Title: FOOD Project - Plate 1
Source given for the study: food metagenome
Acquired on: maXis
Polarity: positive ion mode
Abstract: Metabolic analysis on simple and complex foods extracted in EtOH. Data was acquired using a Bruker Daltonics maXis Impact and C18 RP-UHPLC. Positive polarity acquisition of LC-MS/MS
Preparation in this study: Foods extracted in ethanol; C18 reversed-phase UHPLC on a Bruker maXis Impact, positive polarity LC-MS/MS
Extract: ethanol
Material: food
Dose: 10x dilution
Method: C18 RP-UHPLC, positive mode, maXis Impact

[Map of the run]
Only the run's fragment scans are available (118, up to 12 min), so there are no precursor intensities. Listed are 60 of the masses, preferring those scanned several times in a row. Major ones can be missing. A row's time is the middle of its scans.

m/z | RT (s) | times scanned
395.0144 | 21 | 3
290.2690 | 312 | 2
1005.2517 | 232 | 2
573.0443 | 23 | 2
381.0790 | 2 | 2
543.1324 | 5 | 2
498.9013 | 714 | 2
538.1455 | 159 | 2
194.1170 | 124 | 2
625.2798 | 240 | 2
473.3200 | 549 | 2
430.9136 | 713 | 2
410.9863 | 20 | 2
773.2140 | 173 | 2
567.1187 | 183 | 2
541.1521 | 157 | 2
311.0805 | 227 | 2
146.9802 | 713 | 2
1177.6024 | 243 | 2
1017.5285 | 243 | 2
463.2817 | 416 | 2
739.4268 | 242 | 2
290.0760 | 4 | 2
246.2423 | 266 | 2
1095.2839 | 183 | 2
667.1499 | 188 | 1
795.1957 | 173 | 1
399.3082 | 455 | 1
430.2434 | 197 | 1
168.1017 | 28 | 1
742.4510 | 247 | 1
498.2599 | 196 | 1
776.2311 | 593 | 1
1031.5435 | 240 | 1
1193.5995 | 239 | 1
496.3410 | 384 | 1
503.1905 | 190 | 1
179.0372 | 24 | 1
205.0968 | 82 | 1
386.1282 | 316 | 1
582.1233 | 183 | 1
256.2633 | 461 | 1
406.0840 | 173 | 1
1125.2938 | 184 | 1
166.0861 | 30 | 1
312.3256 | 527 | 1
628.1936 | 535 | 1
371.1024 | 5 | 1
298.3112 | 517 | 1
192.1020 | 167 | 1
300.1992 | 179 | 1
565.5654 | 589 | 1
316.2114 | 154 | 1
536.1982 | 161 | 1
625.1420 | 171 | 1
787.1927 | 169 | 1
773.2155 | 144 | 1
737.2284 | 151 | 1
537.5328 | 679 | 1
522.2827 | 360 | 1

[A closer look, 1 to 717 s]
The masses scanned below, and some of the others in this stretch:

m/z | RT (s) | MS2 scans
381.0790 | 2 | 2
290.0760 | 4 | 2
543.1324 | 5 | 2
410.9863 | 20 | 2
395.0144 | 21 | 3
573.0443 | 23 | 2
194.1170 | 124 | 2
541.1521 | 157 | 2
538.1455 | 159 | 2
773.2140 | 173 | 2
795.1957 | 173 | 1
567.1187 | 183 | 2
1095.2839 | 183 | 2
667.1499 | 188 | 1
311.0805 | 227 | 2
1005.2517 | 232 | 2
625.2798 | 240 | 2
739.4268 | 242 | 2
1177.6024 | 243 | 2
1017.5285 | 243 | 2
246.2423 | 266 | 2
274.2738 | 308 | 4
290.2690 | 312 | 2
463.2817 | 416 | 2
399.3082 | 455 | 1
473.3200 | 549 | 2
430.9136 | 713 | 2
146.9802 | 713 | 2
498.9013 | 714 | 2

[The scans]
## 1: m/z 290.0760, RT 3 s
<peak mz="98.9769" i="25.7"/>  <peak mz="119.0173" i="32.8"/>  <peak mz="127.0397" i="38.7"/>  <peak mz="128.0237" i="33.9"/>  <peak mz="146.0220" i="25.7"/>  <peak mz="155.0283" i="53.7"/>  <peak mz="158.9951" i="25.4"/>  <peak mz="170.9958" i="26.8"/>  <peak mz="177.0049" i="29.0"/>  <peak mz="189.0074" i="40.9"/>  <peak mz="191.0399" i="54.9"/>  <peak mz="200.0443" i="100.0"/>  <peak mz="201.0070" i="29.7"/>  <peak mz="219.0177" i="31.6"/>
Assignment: Reads as calcium adduct ion (CaC6H20NO9+).

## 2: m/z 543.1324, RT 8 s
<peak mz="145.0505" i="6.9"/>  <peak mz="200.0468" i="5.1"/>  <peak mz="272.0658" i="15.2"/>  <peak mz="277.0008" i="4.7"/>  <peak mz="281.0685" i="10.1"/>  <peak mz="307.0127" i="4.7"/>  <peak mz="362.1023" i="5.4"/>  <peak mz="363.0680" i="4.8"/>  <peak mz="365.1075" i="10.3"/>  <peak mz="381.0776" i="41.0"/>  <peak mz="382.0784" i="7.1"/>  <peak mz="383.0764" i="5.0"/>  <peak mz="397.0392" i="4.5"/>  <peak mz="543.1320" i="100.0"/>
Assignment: Ion formula probably C21H28NaO15+. This spectrum alone may not be enough to confirm it.

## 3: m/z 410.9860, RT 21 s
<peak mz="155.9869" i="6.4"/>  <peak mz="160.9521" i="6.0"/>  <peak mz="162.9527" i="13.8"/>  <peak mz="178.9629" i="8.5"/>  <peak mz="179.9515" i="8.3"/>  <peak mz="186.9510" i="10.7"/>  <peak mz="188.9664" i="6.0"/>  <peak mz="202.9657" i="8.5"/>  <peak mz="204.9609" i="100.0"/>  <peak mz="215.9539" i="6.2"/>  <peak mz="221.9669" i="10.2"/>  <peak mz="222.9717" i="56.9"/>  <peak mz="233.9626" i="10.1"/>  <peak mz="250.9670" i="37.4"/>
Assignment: Reads as inorganic or metal-containing ion.

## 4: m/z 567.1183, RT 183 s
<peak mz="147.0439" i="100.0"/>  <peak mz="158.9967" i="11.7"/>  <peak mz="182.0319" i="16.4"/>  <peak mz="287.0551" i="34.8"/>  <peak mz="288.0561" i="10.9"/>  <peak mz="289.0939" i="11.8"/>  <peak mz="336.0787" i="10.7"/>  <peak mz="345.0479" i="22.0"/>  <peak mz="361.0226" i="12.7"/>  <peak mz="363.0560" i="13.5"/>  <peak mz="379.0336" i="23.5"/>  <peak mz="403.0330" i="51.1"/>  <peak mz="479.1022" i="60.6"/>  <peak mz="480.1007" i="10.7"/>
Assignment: No confident formula. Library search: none.

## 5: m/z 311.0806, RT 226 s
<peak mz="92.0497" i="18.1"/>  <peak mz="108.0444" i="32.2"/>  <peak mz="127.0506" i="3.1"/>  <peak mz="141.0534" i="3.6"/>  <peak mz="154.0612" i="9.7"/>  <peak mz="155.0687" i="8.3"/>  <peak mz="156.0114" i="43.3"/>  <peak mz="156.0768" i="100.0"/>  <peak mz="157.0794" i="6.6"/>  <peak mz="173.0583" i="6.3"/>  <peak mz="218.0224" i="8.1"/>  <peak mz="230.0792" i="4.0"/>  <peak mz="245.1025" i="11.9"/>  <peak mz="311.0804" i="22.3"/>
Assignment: [M+H]+ of C12H14N4O4S, probably Sulfadimethoxine, COc1cc(NS(=O)(=O)c2ccc(N)cc2)nc(OC)n1. Likely class: Benzene and substituted derivatives.
Fragment ions:
  m/z 92.0497 C6H6N+ (piece *c1ccc(N)cc1)
  m/z 108.0444 C6H6NO+
  m/z 154.0612 C6H8N3O2+ (piece *Nc1cc(OC)nc(OC)n1)
  m/z 156.0114 C6H6NO2S+ (piece *S(=O)(=O)c1ccc(N)cc1)
  m/z 156.0768 C6H10N3O2+ (piece *Nc1cc(OC)nc(OC)n1)
  m/z 218.0224 C6H8N3O4S+ (piece *S(=O)(=O)Nc1cc(OC)nc(OC)n1)
  m/z 245.1025 C12H13N4O2+ (loss of H2O2S)
  m/z 311.0804 C12H15N4O4S+ (precursor)
Chance of each structure for C12H14N4O4S [M+H]+:
  Sulfadimethoxine, COc1cc(NS(=O)(=O)c2ccc(N)cc2)nc(OC)n1: 79%
  sulphamoprine, COc1cc(OC)nc(NS(=O)(=O)c2ccc(N)cc2)n1: 9%
  Sulfadoxine, COc1ncnc(NS(=O)(=O)c2ccc(N)cc2)c1OC: 5%
  not listed: 7%

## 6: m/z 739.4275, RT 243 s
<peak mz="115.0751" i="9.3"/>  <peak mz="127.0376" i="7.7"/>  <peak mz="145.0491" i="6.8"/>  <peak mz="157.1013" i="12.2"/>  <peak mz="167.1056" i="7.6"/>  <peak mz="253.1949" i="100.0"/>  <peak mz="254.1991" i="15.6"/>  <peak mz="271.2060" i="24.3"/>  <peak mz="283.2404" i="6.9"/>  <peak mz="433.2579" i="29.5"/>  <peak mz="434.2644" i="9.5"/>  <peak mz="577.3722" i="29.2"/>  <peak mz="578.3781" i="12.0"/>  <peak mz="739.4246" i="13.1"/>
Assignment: Tentatively CC(CCC1(O)OC2CC3C4CC=C5CC(OC6OC(CO)C(O)C(O)C6O)CCC5(C)C4CCC3(C)C2C1C)COC1OC(CO)C(O)C(O)C1O or a related isomer (C39H64O14, [M+H-H2O]+). Likely class: Steroids and steroid derivatives.
Fragment ions:
  m/z 115.0751 C6H11O2+
  m/z 145.0491 C6H9O4+
  m/z 157.1013 C12H13+
  m/z 253.1949 C19H25+
  m/z 271.2060 C19H27O+
  m/z 433.2579 C25H37O6+
  m/z 577.3722 C33H53O8+ (loss of C6H10O5)
  m/z 739.4246 C39H63O13+ (precursor)
Chance of each structure:
  CC(CCC1(O)OC2CC3C4CC=C5CC(OC6OC(CO)C(O)C(O)C6O)CCC5(C)C4CCC3(C)C2C1C)COC1OC(CO)C(O)C(O)C1O as [M+H-H2O]+: 13%
  Funkioside C, CC1CCC2(OC1)OC1CC3C4CC=C5CC(OC6OC(CO)C(OC7OC(CO)C(O)C(O)C7O)C(O)C6O)CCC5(C)C4CCC3(C)C1C2C as [M+H]+: 13%
  Melongoside F, CC1CCC2(OC1)OC1CC3C4CC=C5CC(OC6OC(CO)C(O)C(O)C6OC6OC(CO)C(O)C(O)C6O)CCC5(C)C4CCC3(C)C1C2C as [M+H]+: 7%
  CC1CCC2(OC1)OC1CC3C4CC=C5CC(OC6OC(CO)C(O)C(OC7OC(CO)C(O)C(O)C7O)C6O)CCC5(C)C4CCC3(C)C1C2C as [M+H]+: 4%
  not listed: 63%

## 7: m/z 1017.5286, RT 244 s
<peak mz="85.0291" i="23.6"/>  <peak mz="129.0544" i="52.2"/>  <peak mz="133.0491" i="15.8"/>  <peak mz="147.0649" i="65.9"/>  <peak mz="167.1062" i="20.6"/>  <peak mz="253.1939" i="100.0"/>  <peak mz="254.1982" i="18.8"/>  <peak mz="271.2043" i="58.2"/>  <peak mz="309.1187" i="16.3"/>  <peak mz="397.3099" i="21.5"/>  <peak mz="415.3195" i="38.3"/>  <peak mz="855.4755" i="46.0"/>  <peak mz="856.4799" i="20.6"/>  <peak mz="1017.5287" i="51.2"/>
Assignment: The ion is C50H81O21+.
Fragment ions:
  m/z 85.0291 C4H5O2+
  m/z 129.0544 C6H9O3+
  m/z 133.0491 C5H9O4+
  m/z 147.0649 C6H11O4+
  m/z 167.1062 C10H15O2+
  m/z 309.1187 C12H21O9+
  m/z 397.3099 C27H41O2+
  m/z 415.3195 C27H43O3+
  m/z 855.4755 C44H71O16+ (loss of C6H10O5)
  m/z 1017.5287 C50H81O21+ (precursor)

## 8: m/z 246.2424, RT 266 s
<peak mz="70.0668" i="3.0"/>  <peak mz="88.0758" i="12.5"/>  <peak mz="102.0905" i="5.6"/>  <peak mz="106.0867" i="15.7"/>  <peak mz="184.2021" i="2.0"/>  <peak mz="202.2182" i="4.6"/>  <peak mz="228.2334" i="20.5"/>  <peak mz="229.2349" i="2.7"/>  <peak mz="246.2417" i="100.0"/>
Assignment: The ion is C14H32NO2+. Likely class: Fatty Acyls.

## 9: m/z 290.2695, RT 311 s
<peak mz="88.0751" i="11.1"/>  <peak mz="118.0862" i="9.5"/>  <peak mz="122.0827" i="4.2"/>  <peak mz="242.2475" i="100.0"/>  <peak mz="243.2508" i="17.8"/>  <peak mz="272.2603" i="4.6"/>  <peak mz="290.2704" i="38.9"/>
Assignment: C16H36NO3+; most likely C16H35NO3 as [M+H]+. No structure assigned.
Fragment ions:
  m/z 88.0751 C4H10NO+
  m/z 118.0862 C5H12NO2+ (loss of C11H24O)
  m/z 242.2475 C15H32NO+ (loss of CH4O2)
  m/z 290.2704 C16H36NO3+ (precursor)
Chance of each structure for C16H35NO3 [M+H]+:
  N,N-bis(2-hydroxyethyl)dodecan-1-amine oxide, CCCCCCCCCCCC[N+]([O-])(CCO)CCO: 46%
  not listed: 54%

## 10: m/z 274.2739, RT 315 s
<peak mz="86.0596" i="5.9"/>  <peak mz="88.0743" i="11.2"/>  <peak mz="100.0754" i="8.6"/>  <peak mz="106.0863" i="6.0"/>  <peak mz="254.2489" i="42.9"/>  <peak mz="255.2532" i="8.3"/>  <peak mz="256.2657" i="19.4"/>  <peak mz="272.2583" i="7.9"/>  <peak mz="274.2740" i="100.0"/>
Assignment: The ion is C16H36NO2+.

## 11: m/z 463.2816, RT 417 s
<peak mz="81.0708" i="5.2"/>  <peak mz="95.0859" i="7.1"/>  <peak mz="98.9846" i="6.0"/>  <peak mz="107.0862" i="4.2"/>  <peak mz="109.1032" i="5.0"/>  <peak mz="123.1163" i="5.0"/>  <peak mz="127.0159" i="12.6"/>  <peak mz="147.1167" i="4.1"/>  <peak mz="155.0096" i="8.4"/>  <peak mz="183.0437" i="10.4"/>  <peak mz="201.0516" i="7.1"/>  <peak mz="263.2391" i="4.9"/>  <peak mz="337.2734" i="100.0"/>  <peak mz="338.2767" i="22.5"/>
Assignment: Tentatively CCCCCC=CCC=CCCCCCCCC(=O)OCC(O)COP(=O)(O)OCC or a related isomer (C23H43O7P, [M+H]+). Likely class: Glycerophospholipids.
Fragment ions:
  m/z 81.0708 C6H9+
  m/z 95.0859 C7H11+
  m/z 98.9846 H4O4P+
  m/z 107.0862 C8H11+
  m/z 123.1163 C9H15+
  m/z 127.0159 C2H8O4P+
  m/z 147.1167 C11H15+
  m/z 155.0096 C3H8O5P+
  m/z 183.0437 C12H7O2+
  m/z 201.0516 C5H14O6P+
  m/z 337.2734 C21H37O3+ (loss of C2H7O4P)
Chance of each structure for C23H43O7P [M+H]+:
  CCCCCC=CCC=CCCCCCCCC(=O)OCC(O)COP(=O)(O)OCC: 41%
  CCCCCC=CCC=CCCCCCCCC(=O)OC(CO)COP(=O)(O)OCC (in silico): 5%
  not listed: 54%

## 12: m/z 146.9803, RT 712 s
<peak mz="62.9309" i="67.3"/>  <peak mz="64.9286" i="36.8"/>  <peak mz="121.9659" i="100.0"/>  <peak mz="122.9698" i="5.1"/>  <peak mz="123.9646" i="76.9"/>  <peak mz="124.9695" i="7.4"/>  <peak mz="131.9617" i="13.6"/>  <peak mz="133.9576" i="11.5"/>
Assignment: Reads as inorganic or metal-containing ion.

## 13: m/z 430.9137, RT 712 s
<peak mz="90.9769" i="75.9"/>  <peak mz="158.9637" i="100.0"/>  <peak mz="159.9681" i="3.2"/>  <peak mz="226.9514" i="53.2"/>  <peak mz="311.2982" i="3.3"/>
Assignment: Reads as salt cluster ion.

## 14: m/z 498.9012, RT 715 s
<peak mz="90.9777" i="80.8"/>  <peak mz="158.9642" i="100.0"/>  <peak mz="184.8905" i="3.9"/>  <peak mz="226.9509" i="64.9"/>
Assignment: Reads as salt cluster ion.

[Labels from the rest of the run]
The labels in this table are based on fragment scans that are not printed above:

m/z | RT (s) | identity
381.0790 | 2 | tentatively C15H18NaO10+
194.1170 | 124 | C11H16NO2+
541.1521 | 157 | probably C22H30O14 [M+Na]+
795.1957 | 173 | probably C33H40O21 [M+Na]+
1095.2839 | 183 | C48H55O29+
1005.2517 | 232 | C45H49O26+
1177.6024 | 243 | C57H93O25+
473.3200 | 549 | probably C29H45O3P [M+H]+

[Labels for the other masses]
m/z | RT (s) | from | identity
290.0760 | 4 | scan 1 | probably a calcium adduct ion
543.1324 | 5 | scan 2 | tentatively C21H28NaO15+
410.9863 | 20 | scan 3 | probably an inorganic or metal-containing ion
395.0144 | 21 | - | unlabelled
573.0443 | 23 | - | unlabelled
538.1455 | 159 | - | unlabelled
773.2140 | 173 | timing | probably [M+H]+ of the molecule that gives 795.1957 (C33H40O21)
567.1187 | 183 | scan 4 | unlabelled
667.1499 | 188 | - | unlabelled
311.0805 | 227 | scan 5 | likely Sulfadimethoxine, C12H14N4O4S [M+H]+, often an added standard
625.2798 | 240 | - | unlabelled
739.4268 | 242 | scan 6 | tentatively CC(CCC1(O)OC2CC3C4CC=C5CC(OC6OC(CO)C(O)C(O)C6O)CCC5(C)C4CCC3(C)C2C1C)COC1OC(CO)C(O)C(O)C1O or an isomer, C39H64O14 [M+H-H2O]+
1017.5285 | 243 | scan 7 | C50H81O21+
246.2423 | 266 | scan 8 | C14H32NO2+
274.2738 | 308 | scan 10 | probably C16H36NO2+
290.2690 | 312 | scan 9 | probably C16H35NO3 [M+H]+
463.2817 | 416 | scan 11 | tentatively CCCCCC=CCC=CCCCCCCCC(=O)OCC(O)COP(=O)(O)OCC or an isomer, C23H43O7P [M+H]+
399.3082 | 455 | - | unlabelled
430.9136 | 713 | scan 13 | probably a salt cluster ion
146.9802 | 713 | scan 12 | probably an inorganic or metal-containing ion
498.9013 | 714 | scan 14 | probably a salt cluster ion

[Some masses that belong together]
- At 173 s, 2 masses probably come from one molecule, C33H40O21: 795.1957 [M+Na]+ and 773.2140 [M+H]+.